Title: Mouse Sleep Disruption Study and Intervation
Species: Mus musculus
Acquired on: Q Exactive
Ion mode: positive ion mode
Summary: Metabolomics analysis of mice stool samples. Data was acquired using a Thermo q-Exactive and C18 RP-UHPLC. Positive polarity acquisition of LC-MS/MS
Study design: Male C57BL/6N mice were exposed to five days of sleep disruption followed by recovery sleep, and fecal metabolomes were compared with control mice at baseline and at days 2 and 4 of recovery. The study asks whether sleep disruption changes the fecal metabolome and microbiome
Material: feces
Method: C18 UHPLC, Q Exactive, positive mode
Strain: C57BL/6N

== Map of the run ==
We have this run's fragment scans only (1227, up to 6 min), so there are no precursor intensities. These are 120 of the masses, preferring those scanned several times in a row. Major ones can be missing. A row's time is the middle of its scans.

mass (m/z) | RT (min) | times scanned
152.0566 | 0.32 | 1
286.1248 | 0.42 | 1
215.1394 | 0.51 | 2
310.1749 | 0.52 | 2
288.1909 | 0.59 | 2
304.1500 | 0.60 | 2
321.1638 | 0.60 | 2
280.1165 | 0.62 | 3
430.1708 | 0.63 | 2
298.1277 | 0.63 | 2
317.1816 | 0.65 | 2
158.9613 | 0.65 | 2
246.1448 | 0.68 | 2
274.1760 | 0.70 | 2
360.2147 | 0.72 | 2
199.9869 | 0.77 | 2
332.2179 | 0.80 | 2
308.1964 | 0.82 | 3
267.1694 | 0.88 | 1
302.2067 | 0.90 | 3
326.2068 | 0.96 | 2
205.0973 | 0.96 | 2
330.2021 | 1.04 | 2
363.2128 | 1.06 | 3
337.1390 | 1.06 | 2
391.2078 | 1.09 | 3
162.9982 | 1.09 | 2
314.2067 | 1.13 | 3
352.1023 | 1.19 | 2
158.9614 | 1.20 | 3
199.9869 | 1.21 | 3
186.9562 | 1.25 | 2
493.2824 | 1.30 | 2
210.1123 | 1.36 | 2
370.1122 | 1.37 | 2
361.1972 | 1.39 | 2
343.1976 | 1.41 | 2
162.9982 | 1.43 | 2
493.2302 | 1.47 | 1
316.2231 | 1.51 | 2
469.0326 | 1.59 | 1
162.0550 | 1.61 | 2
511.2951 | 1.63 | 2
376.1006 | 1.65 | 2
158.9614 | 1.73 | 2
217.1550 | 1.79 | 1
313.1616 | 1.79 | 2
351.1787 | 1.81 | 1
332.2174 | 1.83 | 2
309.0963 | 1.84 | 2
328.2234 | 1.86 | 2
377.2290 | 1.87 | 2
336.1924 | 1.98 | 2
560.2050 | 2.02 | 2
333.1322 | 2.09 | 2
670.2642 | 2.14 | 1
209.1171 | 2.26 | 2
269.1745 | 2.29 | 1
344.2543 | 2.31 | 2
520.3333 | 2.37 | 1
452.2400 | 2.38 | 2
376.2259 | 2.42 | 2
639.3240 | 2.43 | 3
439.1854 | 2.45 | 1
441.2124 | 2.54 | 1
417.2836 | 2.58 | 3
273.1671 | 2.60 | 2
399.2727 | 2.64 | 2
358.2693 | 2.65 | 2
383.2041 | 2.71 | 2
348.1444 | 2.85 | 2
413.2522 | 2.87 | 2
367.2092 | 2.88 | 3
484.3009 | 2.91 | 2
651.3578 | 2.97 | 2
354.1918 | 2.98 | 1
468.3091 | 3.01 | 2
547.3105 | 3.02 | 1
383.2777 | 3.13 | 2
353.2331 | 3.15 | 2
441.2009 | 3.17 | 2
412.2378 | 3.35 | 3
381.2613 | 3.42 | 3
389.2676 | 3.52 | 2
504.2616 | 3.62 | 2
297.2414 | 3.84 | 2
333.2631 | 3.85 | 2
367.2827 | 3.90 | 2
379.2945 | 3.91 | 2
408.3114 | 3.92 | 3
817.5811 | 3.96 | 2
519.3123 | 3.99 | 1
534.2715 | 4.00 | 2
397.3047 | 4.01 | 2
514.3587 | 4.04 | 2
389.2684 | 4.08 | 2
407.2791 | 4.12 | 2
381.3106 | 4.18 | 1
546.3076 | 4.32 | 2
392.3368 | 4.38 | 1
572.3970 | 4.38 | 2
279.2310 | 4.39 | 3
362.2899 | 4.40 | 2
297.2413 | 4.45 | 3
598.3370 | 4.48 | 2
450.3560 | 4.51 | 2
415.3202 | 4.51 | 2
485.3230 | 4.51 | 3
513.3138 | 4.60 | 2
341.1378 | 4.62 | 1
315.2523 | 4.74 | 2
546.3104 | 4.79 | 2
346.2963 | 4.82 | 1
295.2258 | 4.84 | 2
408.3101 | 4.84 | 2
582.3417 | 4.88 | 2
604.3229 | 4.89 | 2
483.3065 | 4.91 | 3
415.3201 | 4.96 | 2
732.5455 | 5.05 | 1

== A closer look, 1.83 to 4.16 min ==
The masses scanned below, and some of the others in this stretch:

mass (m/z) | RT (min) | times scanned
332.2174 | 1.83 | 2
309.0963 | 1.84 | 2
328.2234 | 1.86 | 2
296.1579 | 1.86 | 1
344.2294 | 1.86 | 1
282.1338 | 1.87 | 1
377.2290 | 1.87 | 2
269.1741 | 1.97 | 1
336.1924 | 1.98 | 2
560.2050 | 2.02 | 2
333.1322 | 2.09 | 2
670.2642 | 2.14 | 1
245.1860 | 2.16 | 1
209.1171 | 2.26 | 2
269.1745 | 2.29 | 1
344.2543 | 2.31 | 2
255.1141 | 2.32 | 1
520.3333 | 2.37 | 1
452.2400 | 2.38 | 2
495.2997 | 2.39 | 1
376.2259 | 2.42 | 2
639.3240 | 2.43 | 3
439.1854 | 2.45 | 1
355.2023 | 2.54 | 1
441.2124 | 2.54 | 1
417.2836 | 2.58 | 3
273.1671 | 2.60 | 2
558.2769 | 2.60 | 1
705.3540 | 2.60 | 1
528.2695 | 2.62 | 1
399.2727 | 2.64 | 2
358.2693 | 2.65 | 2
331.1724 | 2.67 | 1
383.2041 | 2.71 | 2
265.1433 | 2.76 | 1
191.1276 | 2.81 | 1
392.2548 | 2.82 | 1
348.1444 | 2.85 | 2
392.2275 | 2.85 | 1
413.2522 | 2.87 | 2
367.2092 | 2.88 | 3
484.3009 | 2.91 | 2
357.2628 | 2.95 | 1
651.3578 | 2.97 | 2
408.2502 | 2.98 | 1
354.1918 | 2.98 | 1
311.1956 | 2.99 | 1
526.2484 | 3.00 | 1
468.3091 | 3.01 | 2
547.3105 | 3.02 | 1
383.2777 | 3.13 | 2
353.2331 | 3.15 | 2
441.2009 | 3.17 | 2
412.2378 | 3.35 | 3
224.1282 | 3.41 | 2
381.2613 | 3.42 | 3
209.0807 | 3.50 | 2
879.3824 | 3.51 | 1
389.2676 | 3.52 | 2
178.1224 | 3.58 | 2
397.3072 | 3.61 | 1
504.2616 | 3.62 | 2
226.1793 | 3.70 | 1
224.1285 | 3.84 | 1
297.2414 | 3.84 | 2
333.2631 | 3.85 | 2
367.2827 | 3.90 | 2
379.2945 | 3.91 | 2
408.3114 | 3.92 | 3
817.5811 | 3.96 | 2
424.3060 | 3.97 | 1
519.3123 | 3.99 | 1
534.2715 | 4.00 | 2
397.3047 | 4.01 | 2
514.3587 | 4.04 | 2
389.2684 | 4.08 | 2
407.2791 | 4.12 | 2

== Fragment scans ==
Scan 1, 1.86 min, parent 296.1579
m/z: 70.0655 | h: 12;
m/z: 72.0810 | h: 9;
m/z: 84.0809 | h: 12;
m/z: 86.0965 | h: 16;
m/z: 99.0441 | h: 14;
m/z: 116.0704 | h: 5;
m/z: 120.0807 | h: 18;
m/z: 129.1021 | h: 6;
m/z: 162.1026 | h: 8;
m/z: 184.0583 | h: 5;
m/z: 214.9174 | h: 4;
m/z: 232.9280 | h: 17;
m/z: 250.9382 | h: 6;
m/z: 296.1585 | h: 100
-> Ion formula probably C14H22N3O4+. This scan alone may not settle the call. Confidence 0.76.
Peak formulas, by exact mass: m/z 70.0655 C4H8N+; m/z 72.0810 C4H10N+; m/z 84.0809 C5H10N+; m/z 86.0965 C5H12N+; m/z 99.0441 C5H7O2+ (loss of C9H15N3O2); m/z 116.0704 C5H10NO2+ (loss of C9H12N2O2); m/z 120.0807 C8H10N+ (loss of C6H12N2O4); m/z 129.1021 C6H13N2O+ (loss of C8H9NO3); m/z 162.1026 C9H12N3+ (loss of C5H10O4); m/z 296.1585 C14H22N3O4+ (precursor)
Structure candidates for C14H18N2O4 [M+NH4]+, most likely first: 0.11 tyrosyl-proline, NC(Cc1ccc(O)cc1)C(=O)N1CCCC1C(=O)O; 0.04 prolyltyrosine, O=C(O)C(Cc1ccc(O)cc1)NC(=O)C1CCCN1; 0.85 none of these

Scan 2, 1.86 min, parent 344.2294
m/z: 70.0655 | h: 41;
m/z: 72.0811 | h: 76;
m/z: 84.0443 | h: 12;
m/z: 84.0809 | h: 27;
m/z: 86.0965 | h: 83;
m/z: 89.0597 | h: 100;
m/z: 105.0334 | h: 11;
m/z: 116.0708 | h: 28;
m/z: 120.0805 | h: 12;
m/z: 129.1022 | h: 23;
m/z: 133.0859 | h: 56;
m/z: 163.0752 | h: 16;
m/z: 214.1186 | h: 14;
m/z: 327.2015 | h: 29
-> Ion formula probably C14H34NO8+. Confidence 0.57.
Peak formulas, by exact mass: m/z 89.0597 C4H9O2+; m/z 105.0334 C7H5O+; m/z 133.0859 C6H13O3+; m/z 163.0752 C10H11O2+; m/z 327.2015 C14H31O8+ (loss of NH3)

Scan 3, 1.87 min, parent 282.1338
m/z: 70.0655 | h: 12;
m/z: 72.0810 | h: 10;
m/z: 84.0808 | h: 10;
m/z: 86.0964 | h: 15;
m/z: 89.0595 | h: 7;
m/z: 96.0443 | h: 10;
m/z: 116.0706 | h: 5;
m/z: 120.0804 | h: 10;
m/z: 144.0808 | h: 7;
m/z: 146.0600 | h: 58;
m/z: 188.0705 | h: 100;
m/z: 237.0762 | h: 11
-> C14H20NO5+; most likely C14H19NO5 as [M+H]+. No structure assigned. Confidence 0.78.
Peak formulas, by exact mass: m/z 70.0655 C4H8N+; m/z 72.0810 C4H10N+; m/z 84.0808 C5H10N+ (loss of C9H10O5); m/z 86.0964 C5H12N+ (loss of C9H8O5); m/z 89.0595 C4H9O2+ (loss of C10H11NO3); m/z 96.0443 C5H6NO+ (loss of C9H14O4); m/z 116.0706 C5H10NO2+ (loss of C9H10O3); m/z 120.0804 C8H10N+ (loss of C6H10O5); m/z 144.0808 C10H10N+ (loss of C4H10O5); m/z 146.0600 C9H8NO+ (loss of C5H12O4); m/z 188.0705 C11H10NO2+; m/z 237.0762 C12H13O5+ (loss of C2H7N)

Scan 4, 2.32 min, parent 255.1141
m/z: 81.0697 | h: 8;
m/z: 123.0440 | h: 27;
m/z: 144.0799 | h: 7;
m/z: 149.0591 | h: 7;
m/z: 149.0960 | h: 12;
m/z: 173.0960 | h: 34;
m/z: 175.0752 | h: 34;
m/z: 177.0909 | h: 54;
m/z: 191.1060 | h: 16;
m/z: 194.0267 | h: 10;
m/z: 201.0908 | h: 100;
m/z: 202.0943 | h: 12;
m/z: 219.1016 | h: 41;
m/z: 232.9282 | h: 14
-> Small ions: 81.0697 C6H9+. Formula candidates: C13H20O3P+ 0.09.

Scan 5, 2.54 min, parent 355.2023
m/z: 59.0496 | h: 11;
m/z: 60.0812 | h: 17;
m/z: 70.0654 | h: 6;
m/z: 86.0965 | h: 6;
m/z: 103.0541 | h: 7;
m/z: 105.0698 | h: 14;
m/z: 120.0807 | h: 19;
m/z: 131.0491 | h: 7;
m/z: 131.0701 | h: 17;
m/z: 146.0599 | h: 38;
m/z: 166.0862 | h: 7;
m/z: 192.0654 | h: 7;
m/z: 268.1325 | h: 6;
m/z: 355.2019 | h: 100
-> C21H27N2O3+; most likely C21H27N2O3 as [M]+. No structure assigned. Confidence 0.90. Class: Carboxylic acids and derivatives.
Peak formulas, by exact mass: m/z 59.0496 C3H7O+; m/z 60.0812 C3H10N+; m/z 70.0654 C4H8N+; m/z 86.0965 C5H12N+; m/z 103.0541 C8H7+; m/z 105.0698 C8H9+; m/z 120.0807 C8H10N+; m/z 131.0491 C9H7O+; m/z 131.0701 C6H11O3+; m/z 146.0599 C9H8NO+; m/z 166.0862 C9H12NO2+ (loss of C12H15NO); m/z 192.0654 C10H10NO3+ (loss of C11H17N); m/z 268.1325 C17H18NO2+ (loss of C4H9NO); m/z 355.2019 C21H27N2O3+ (precursor)
Structure candidates for C21H27N2O3 [M]+, most likely first: 0.22 C[N+](C)(C)C(Cc1ccccc1)C(=O)NC(Cc1ccccc1)C(=O)O (in silico); 0.78 none of these

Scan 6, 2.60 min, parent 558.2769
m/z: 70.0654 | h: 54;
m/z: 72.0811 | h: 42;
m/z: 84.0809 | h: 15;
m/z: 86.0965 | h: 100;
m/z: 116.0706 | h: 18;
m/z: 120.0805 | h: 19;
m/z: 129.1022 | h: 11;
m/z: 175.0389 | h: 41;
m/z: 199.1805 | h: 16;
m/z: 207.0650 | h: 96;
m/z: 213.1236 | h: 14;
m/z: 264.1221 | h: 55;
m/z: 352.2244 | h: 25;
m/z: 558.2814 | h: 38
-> Small ions: 120.0805 C8H10N+, 116.0706 C5H10NO2+, 86.0965 C5H12N+, 84.0809 C5H10N+, 72.0811 C4H10N+, 70.0654 C4H8N+.

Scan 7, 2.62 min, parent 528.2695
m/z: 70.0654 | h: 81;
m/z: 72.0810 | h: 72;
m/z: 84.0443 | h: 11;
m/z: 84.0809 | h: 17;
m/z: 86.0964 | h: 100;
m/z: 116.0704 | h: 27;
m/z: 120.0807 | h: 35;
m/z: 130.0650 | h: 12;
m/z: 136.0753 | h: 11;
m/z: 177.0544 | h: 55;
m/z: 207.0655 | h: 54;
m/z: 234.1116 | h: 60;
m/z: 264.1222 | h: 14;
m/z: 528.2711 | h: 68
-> Ion formula probably C28H38N3O7+. Confidence 0.69.
Peak formulas, by exact mass: m/z 70.0654 C4H8N+; m/z 72.0810 C4H10N+; m/z 84.0443 C4H6NO+; m/z 84.0809 C5H10N+; m/z 86.0964 C5H12N+; m/z 116.0704 C5H10NO2+; m/z 120.0807 C8H10N+; m/z 130.0650 C9H8N+; m/z 136.0753 C8H10NO+; m/z 177.0544 C10H9O3+; m/z 207.0655 C11H11O4+; m/z 234.1116 C13H16NO3+; m/z 264.1222 C14H18NO4+; m/z 528.2711 C28H38N3O7+ (precursor)
Structure candidates for C28H37N3O7 [M+H]+, most likely first: 0.06 COc1cc(C=CC(=O)NCCCNCCCCNC(=O)C=Cc2cc(OC)c(O)c(OC)c2)ccc1O; 0.04 COc1cc(C=CC(=O)NCCCN(CCCCN)C(=O)C=Cc2cc(OC)c(O)c(OC)c2)ccc1O; 0.03 COc1cc(C=CC(=O)NCCCCN(CCCN)C(=O)C=Cc2cc(OC)c(O)c(OC)c2)ccc1O; 0.03 COc1cc(C=CC(=O)NCCCCNCCCNC(=O)C=Cc2cc(OC)c(O)c(OC)c2)ccc1O; 0.84 none of these

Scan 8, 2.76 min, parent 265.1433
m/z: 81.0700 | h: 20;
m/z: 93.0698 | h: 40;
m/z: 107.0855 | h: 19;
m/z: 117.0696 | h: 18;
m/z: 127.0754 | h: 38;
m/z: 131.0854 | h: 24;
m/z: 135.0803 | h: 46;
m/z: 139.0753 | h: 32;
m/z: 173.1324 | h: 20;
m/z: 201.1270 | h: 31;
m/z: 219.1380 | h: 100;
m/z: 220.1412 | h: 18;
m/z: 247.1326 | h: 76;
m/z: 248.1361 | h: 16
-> Level 3: related to the [M+H]+ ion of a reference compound, CC(C(=O)O)=C1CCC2(C)CCC(O)C(C)C2C1=O, with -H2 (-2.0157 Da). That gives C15H20O4 ([M+H]+). Treat the relationship as a lead only.
Peak formulas, by exact mass: m/z 81.0700 C6H9+ (loss of C9H12O4); m/z 93.0698 C7H9+ (loss of C8H12O4); m/z 107.0855 C8H11+ (loss of C7H10O4); m/z 117.0696 C9H9+ (loss of C6H12O4); m/z 131.0854 C10H11+ (loss of C5H10O4); m/z 135.0803 C9H11O+ (loss of C6H10O3); m/z 173.1324 C13H17+ (loss of C2H4O4); m/z 201.1270 C14H17O+ (loss of CH2O2 + H2O); m/z 219.1380 C14H19O2+ (loss of CH2O2); m/z 247.1326 C15H19O3+ (loss of H2O)

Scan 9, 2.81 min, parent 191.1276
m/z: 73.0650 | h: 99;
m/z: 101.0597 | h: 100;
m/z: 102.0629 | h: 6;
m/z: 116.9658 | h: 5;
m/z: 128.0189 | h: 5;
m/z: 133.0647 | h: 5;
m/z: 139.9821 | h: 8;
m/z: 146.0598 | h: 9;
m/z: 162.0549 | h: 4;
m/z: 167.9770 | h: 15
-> C9H19O4+; most likely C9H18O4 as [M+H]+. No structure assigned. Confidence 0.95.
Peak formulas, by exact mass: m/z 73.0650 C4H9O+ (loss of C5H10O3); m/z 101.0597 C5H9O2+ (loss of C4H10O2)
Structure candidates for C9H18O4 [M+H]+, most likely first: 0.43 1-(1-methoxypropan-2-yloxy)propan-2-yl acetate, COCC(C)OCC(C)OC(C)=O; 0.06 2-(1-methoxypropan-2-yloxy)propyl acetate, COCC(C)OC(C)COC(C)=O; 0.04 2-(2-methoxypropoxy)propyl acetate, COC(C)COC(C)COC(C)=O; 0.47 none of these

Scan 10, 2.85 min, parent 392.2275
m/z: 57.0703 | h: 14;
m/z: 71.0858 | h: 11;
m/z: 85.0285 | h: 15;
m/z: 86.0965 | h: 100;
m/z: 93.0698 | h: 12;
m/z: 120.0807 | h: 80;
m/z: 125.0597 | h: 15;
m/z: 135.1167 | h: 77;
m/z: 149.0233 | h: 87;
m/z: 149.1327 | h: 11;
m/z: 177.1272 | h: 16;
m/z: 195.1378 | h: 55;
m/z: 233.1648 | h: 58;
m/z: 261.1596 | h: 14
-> Ion formula C18H34NO8+; adduct and structure open. Confidence 1.00.
Peak formulas, by exact mass: m/z 57.0703 C4H9+; m/z 71.0858 C5H11+; m/z 85.0285 C4H5O2+; m/z 93.0698 C7H9+; m/z 125.0597 C7H9O2+; m/z 135.1167 C10H15+; m/z 149.0233 C8H5O3+; m/z 149.1327 C11H17+; m/z 177.1272 C12H17O+; m/z 195.1378 C12H19O2+ (loss of C6H15NO6)

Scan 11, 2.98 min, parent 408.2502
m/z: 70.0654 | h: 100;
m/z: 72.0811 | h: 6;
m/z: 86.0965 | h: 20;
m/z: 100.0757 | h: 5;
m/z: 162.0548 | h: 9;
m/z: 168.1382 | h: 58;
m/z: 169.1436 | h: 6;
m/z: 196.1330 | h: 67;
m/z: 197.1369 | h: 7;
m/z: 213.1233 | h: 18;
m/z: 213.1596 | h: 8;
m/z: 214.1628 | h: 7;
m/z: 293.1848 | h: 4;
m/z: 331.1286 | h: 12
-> C21H34N3O5+; most likely C21H33N3O5 as [M+H]+. No structure assigned. Confidence 0.95.
Peak formulas, by exact mass: m/z 70.0654 C4H8N+; m/z 72.0811 C4H10N+; m/z 86.0965 C5H12N+; m/z 100.0757 C5H10NO+; m/z 162.0548 C9H8NO2+; m/z 168.1382 C10H18NO+; m/z 196.1330 C11H18NO2+; m/z 213.1233 C10H17N2O3+ (loss of C11H17NO2); m/z 213.1596 C11H21N2O2+ (loss of C10H13NO3); m/z 293.1848 C16H25N2O3+ (loss of C5H9NO2)
Structure candidates for C21H33N3O5 [M+H]+, most likely first: 0.20 CC(C)CCC(=O)N1CCCC1C(=O)N1CCCC1C(=O)N1CCCC1C(=O)O (in silico); 0.80 none of these

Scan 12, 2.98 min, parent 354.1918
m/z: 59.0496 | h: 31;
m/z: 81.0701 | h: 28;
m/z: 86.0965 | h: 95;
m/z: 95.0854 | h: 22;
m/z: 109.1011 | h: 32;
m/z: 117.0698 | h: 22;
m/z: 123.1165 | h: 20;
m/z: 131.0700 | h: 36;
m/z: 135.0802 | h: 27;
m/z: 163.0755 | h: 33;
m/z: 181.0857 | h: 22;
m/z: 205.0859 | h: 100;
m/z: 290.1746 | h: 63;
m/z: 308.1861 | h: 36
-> C18H28NO6+; most likely C18H27NO6 as [M+H]+. No structure assigned. Confidence 0.93. Class: Carboxylic acids and derivatives.
Peak formulas, by exact mass: m/z 59.0496 C3H7O+; m/z 81.0701 C6H9+; m/z 86.0965 C5H12N+; m/z 95.0854 C7H11+; m/z 109.1011 C8H13+; m/z 117.0698 C9H9+; m/z 123.1165 C9H15+; m/z 131.0700 C6H11O3+; m/z 135.0802 C9H11O+; m/z 163.0755 C10H11O2+ (loss of C8H17NO4); m/z 181.0857 C10H13O3+ (loss of C8H15NO3); m/z 205.0859 C12H13O3+ (loss of C6H15NO3); m/z 290.1746 C17H24NO3+ (loss of CH2O2 + H2O); m/z 308.1861 C17H26NO4+ (loss of CH2O2)
Structure candidates for C18H27NO6 [M+H]+, most likely first: 0.48 CCC(C)C(NC(=O)CC1CCC(=O)C1CC=CCC(=O)O)C(=O)O; 0.52 none of these

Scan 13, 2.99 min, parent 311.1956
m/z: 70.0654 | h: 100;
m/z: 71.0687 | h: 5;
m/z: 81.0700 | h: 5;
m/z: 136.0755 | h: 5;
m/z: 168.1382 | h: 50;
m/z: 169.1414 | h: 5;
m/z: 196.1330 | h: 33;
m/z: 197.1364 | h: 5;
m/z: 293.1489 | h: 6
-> C16H27N2O4+; most likely C16H26N2O4 as [M+H]+. No structure assigned. Confidence 0.94. Class: Carboxylic acids and derivatives.
Peak formulas, by exact mass: m/z 70.0654 C4H8N+; m/z 81.0700 C6H9+; m/z 136.0755 C8H10NO+ (loss of C8H17NO3); m/z 168.1382 C10H18NO+ (loss of C6H9NO3); m/z 196.1330 C11H18NO2+ (loss of C5H9NO2)
Structure candidates for C16H26N2O4 [M+H]+, most likely first: 0.16 CCCCCC(=O)N1CCCC1C(=O)N1CCCC1C(=O)O (in silico); 0.84 none of these

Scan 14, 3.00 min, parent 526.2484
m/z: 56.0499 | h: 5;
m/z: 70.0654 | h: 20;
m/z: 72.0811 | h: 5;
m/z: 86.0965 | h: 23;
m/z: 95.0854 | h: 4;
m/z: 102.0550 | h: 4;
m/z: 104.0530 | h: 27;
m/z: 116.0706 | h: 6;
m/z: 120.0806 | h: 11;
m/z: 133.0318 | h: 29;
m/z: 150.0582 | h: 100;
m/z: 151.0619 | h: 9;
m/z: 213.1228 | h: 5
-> Ion formula probably C26H37N3NaO7+. This ion alone may not settle the call. Much of the strong signal is not assigned to this ion.

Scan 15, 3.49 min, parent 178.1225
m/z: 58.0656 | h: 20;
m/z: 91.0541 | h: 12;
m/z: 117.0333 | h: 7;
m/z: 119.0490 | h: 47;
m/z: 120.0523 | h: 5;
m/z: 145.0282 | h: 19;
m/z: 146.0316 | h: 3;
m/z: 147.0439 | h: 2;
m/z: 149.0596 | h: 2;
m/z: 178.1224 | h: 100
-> C11H16NO+; most likely C11H16NO as [M]+. No structure assigned. This scan alone may not settle the call. Confidence 0.77.
Peak formulas, by exact mass: m/z 58.0656 C3H8N+ (loss of C8H8O); m/z 91.0541 C7H7+ (loss of C4H9NO); m/z 119.0490 C8H7O+ (loss of C3H9N); m/z 178.1224 C11H16NO+ (precursor)
Structure candidates for C11H16NO [M]+, most likely first: 0.23 (3-formylphenyl)methyl-trimethylazanium, C[N+](C)(C)Cc1cccc(C=O)c1; 0.13 trimethyl(phenacyl)azanium, C[N+](C)(C)CC(=O)c1ccccc1; 0.08 (2-formylphenyl)methyl-trimethylazanium, C[N+](C)(C)Cc1ccccc1C=O; 0.03 (4-formylphenyl)methyl-trimethylazanium, C[N+](C)(C)Cc1ccc(C=O)cc1; 0.53 none of these

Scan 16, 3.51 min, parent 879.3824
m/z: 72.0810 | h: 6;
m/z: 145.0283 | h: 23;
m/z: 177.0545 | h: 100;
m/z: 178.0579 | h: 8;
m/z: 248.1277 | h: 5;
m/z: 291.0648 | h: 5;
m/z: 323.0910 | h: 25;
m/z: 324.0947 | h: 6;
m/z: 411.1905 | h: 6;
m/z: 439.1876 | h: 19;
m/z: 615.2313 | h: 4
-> Ion formula probably C48H55N4O12+. This scan alone may not settle the call. Confidence 0.68.
Peak formulas, by exact mass: m/z 72.0810 C4H10N+; m/z 145.0283 C9H5O2+; m/z 177.0545 C10H9O3+; m/z 248.1277 C14H18NO3+; m/z 411.1905 C23H27N2O5+

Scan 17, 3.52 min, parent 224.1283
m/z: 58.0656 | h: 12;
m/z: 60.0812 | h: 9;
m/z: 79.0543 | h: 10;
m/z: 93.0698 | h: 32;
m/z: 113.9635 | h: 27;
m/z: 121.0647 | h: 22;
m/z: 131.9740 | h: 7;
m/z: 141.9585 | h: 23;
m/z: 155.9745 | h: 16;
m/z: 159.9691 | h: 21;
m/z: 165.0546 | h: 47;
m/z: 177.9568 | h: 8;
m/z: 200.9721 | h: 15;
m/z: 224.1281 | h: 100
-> Ion formula probably C12H18NO3+. Confidence 0.85.
Peak formulas, by exact mass: m/z 58.0656 C3H8N+ (loss of C9H10O3); m/z 60.0812 C3H10N+ (loss of C9H8O3); m/z 79.0543 C6H7+ (loss of C6H11NO3); m/z 93.0698 C7H9+ (loss of C5H9NO3); m/z 121.0647 C8H9O+ (loss of C4H9NO2); m/z 165.0546 C9H9O3+ (loss of C3H9N); m/z 224.1281 C12H18NO3+ (precursor)

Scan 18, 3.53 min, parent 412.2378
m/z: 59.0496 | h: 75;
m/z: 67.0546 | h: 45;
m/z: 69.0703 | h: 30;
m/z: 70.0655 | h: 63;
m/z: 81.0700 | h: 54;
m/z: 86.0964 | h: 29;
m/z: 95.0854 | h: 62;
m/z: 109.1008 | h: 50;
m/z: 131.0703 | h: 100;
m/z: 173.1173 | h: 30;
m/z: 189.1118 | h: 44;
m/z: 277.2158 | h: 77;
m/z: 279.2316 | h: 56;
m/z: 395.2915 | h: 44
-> Ion formula probably C18H38NO7S+. This scan alone may not settle the call. Confidence 0.59.
Peak formulas, by exact mass: m/z 59.0496 C3H7O+; m/z 67.0546 C5H7+; m/z 69.0703 C5H9+; m/z 81.0700 C6H9+; m/z 95.0854 C7H11+; m/z 109.1008 C8H13+; m/z 131.0703 C6H11O3+; m/z 173.1173 C9H17O3+; m/z 189.1118 C9H17O4+

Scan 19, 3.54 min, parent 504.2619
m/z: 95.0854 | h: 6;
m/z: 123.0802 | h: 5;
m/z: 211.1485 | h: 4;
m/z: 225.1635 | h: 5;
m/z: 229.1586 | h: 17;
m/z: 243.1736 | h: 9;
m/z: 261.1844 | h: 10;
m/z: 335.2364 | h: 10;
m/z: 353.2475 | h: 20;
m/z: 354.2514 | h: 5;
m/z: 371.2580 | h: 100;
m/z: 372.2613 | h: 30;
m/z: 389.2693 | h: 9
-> Ion formula C24H42NO8S+; adduct and structure open.

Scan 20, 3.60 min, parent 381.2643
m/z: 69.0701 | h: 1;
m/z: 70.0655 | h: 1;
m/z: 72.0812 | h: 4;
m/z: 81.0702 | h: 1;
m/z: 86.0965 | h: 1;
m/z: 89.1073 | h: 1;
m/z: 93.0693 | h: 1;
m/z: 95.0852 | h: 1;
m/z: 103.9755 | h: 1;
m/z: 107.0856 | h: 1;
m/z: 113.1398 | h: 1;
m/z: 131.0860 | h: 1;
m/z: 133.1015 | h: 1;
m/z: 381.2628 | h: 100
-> Formula candidates: C23H33N4O+ 0.73. The first would be C23H32N4O as [M+H]+. Under C23H33N4O+: fragment formulas: 133.1015 C10H13+, 131.0860 C10H11+, 107.0856 C8H11+, 95.0852 C7H11+, 93.0693 C7H9+, 89.1073 C4H13N2+, 86.0965 C5H12N+, 81.0702 C6H9+, 72.0812 C4H10N+, 70.0655 C4H8N+, 69.0701 C5H9+.

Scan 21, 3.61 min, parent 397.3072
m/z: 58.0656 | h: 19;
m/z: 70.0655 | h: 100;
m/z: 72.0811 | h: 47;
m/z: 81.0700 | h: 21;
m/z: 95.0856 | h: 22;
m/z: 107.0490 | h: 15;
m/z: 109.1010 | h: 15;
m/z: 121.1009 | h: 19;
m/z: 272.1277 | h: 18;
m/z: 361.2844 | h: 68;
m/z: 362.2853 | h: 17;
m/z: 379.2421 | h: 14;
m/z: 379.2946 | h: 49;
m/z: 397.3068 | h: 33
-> Ion formula probably C22H41N2O4+. Confidence 0.55.
Peak formulas, by exact mass: m/z 58.0656 C3H8N+; m/z 70.0655 C4H8N+; m/z 72.0811 C4H10N+; m/z 81.0700 C6H9+; m/z 95.0856 C7H11+; m/z 107.0490 C7H7O+; m/z 109.1010 C8H13+; m/z 121.1009 C9H13+; m/z 361.2844 C22H37N2O2+ (loss of 2 H2O); m/z 379.2946 C22H39N2O3+ (loss of H2O); m/z 397.3068 C22H41N2O4+ (precursor)

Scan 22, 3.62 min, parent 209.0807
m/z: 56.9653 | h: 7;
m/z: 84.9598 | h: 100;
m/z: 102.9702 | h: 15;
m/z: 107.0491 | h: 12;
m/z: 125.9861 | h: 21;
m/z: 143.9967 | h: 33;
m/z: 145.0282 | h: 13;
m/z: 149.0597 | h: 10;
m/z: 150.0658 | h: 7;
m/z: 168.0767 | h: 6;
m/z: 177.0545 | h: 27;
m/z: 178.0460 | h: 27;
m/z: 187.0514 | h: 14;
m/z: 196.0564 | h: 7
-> Ion formula C11H13O4+; adduct and structure open. Much of the strong signal is not assigned to this ion.

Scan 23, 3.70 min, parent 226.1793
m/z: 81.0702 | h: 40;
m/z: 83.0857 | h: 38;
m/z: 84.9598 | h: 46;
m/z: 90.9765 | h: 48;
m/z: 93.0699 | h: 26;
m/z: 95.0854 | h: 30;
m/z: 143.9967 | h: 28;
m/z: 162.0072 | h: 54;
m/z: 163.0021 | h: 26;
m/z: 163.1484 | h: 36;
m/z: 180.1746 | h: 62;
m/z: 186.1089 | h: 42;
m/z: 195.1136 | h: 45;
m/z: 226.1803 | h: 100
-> Ion formula C13H24NO2+; adduct and structure open. This scan alone may not settle the call.

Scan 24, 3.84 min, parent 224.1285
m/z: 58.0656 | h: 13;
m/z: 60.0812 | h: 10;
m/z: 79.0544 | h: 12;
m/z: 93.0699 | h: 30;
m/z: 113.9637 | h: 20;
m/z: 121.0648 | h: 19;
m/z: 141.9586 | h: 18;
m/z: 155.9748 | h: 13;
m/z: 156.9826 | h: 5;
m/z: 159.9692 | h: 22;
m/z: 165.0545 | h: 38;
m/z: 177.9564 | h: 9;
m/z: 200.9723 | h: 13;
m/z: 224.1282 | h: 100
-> Ion formula probably C12H18NO3+. Confidence 0.85.
Peak formulas, by exact mass: m/z 58.0656 C3H8N+ (loss of C9H10O3); m/z 60.0812 C3H10N+ (loss of C9H8O3); m/z 79.0544 C6H7+ (loss of C6H11NO3); m/z 93.0699 C7H9+ (loss of C5H9NO3); m/z 121.0648 C8H9O+ (loss of C4H9NO2); m/z 165.0545 C9H9O3+ (loss of C3H9N); m/z 224.1282 C12H18NO3+ (precursor)

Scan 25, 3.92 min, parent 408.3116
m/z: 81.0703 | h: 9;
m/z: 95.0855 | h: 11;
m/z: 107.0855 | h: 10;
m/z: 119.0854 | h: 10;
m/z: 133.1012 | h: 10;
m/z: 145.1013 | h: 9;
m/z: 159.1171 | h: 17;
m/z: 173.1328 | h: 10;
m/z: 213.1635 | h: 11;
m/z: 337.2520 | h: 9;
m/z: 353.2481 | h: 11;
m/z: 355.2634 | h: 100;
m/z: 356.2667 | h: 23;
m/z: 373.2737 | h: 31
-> Tentatively 7alpha-hydroxy-3-oxo-5beta-cholan-24-oate, CC(CCC(=O)O)C1CCC2C3C(O)CC4CC(=O)CCC4(C)C3CCC12C or a related isomer (C24H38O4, [M+NH4]+). Confidence 0.68. Class: Steroids and steroid derivatives.
Peak formulas, by exact mass: m/z 81.0703 C6H9+; m/z 95.0855 C7H11+; m/z 107.0855 C8H11+; m/z 119.0854 C9H11+; m/z 133.1012 C10H13+; m/z 145.1013 C11H13+; m/z 159.1171 C12H15+; m/z 173.1328 C13H17+; m/z 213.1635 C16H21+; m/z 337.2520 C24H33O+; m/z 355.2634 C24H35O2+ (loss of 2 H2O + NH3); m/z 373.2737 C24H37O3+ (loss of H2O + NH3)

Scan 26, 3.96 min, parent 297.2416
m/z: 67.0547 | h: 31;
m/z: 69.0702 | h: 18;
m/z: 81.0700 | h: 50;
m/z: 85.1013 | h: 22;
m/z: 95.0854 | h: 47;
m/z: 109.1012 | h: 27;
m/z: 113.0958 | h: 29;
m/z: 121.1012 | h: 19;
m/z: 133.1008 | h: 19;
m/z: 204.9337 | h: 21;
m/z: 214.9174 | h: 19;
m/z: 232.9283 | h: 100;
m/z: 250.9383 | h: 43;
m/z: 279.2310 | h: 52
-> Ion formula C18H33O3+; adduct and structure open. Confidence 0.97.
Peak formulas, by exact mass: m/z 67.0547 C5H7+; m/z 69.0702 C5H9+; m/z 81.0700 C6H9+; m/z 85.1013 C6H13+; m/z 95.0854 C7H11+; m/z 109.1012 C8H13+ (loss of C10H20O3); m/z 113.0958 C7H13O+ (loss of C11H20O2); m/z 121.1012 C9H13+ (loss of C9H20O3); m/z 133.1008 C10H13+; m/z 279.2310 C18H31O2+ (loss of H2O)

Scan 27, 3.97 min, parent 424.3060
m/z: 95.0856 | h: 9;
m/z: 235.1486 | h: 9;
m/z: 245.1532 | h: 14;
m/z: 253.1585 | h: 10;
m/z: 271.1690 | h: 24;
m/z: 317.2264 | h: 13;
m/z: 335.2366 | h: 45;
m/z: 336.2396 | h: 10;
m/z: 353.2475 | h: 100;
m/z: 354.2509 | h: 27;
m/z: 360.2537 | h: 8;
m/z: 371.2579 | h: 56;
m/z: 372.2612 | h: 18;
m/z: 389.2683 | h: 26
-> [M+NH4]+ of C24H38O5; best candidate, uncertain: 7-Ketodeoxycholic acid, CC(CCC(=O)O)C1CCC2C3C(=O)CC4CC(O)CCC4(C)C3CC(O)C12C. Confidence 0.66. Class: Steroids and steroid derivatives.
Peak formulas, by exact mass: m/z 95.0856 C7H11+; m/z 335.2366 C24H31O+; m/z 353.2475 C24H33O2+; m/z 360.2537 C22H34NO3+; m/z 371.2579 C24H35O3+ (loss of 2 H2O + NH3); m/z 389.2683 C24H37O4+ (loss of H2O + NH3)
Structure candidates for C24H38O5 [M+NH4]+, most likely first: 0.66 7-Ketodeoxycholic acid, CC(CCC(=O)O)C1CCC2C3C(=O)CC4CC(O)CCC4(C)C3CC(O)C12C; 0.34 none of these

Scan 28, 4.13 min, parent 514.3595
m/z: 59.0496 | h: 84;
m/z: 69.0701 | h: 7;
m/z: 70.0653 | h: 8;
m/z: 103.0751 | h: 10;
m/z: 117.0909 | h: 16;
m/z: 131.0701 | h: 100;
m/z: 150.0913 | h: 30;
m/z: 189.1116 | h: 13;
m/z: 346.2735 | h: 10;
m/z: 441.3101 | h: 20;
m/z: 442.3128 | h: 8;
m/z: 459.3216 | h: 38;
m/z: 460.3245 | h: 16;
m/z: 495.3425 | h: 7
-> Ion formula probably C24H52NO10+. Confidence 0.57.
Peak formulas, by exact mass: m/z 59.0496 C3H7O+; m/z 69.0701 C5H9+; m/z 103.0751 C5H11O2+; m/z 117.0909 C6H13O2+; m/z 131.0701 C6H11O3+; m/z 150.0913 C9H12NO+; m/z 189.1116 C9H17O4+; m/z 441.3101 C24H43NO6+•

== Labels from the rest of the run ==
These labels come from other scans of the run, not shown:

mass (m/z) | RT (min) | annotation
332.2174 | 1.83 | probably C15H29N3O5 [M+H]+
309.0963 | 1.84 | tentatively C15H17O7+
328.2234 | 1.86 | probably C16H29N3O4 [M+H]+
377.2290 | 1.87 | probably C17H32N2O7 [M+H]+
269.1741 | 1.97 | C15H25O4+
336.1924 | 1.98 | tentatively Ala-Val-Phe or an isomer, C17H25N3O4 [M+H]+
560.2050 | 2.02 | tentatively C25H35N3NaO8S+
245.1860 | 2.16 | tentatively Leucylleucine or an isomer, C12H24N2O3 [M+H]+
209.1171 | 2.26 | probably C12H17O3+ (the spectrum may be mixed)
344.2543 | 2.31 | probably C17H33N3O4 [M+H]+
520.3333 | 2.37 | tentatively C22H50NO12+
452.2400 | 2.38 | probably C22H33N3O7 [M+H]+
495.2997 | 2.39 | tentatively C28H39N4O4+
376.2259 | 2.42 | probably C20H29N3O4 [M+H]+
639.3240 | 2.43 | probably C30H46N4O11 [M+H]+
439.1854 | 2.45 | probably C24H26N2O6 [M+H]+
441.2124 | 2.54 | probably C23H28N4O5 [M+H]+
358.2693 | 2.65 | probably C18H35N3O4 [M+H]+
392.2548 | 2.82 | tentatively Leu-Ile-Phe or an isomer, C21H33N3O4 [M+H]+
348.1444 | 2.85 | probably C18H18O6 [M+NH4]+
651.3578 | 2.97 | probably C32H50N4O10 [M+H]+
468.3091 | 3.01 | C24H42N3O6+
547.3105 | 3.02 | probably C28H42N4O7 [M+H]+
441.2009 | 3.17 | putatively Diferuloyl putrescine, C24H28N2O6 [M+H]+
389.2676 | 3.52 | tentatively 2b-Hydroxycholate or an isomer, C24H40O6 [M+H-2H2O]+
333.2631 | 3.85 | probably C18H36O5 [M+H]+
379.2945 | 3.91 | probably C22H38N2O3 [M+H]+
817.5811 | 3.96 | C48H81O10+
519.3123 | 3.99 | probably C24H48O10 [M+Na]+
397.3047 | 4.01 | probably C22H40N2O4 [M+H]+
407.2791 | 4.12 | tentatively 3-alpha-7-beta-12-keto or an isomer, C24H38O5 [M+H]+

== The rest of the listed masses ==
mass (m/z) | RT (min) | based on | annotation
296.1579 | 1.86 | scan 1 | tentatively C14H22N3O4+
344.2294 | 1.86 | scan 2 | tentatively C14H34NO8+
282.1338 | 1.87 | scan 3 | probably C14H19NO5 [M+H]+
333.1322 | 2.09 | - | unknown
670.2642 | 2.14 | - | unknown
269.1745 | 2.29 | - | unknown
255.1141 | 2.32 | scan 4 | unknown
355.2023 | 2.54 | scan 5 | probably C21H27N2O3 [M]+
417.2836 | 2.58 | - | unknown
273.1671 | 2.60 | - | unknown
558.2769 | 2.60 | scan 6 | unknown
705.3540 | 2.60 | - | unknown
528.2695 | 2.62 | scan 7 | tentatively C28H38N3O7+
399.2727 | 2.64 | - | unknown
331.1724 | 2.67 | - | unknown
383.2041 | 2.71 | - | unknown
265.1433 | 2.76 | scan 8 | probably C15H20O4 [M+H]+
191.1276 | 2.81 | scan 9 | probably C9H18O4 [M+H]+
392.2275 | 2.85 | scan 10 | C18H34NO8+
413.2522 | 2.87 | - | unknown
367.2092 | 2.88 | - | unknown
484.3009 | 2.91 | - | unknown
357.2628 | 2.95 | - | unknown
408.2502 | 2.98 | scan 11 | probably C21H33N3O5 [M+H]+
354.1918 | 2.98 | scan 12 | probably C18H27NO6 [M+H]+
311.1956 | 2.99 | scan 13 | probably C16H26N2O4 [M+H]+
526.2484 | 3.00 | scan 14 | tentatively C26H37N3NaO7+ (the spectrum may be mixed)
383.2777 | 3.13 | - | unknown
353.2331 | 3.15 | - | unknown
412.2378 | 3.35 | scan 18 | tentatively C18H38NO7S+
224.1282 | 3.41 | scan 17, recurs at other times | tentatively C12H18NO3+ (perhaps background, or a peak's tail)
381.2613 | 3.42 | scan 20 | unknown
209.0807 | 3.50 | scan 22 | probably C11H13O4+ (the spectrum may be mixed)
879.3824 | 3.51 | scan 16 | tentatively C48H55N4O12+
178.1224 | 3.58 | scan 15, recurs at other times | probably C11H16NO [M]+ (perhaps background, or a peak's tail)
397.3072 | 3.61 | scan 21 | tentatively C22H41N2O4+
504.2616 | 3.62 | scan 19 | probably C24H42NO8S+
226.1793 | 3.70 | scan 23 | probably C13H24NO2+
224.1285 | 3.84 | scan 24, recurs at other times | tentatively C12H18NO3+ (perhaps background, or a peak's tail)
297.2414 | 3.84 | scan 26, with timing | probably [M+H-2H2O]+ of the molecule that gives 333.2631 (C18H36O5)
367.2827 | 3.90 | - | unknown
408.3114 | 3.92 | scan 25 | tentatively 7alpha-hydroxy-3-oxo-5beta-cholan-24-oate or an isomer, C24H38O4 [M+NH4]+
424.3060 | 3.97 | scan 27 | tentatively 7-Ketodeoxycholic acid, C24H38O5 [M+NH4]+
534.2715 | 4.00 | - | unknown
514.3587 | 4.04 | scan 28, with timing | probably [M+NH4]+ of the molecule that gives 519.3123 (C24H48O10)
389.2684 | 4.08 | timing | probably [M+H-H2O]+ of the molecule that gives 407.2791 (tentatively 3-alpha-7-beta-12-keto or an isomer)

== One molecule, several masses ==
- At 3.85 min, 2 masses probably come from one molecule, C18H36O5: 333.2631 [M+H]+ and 297.2414 [M+H-2H2O]+.
- At 3.99 min, 2 masses probably come from one molecule, C24H48O10: 519.3123 [M+Na]+ and 514.3587 [M+NH4]+.
- At 4.12 min, 2 masses probably come from one molecule, tentatively 3-alpha-7-beta-12-keto or an isomer (C24H38O5): 407.2791 [M+H]+ and 389.2684 [M+H-H2O]+.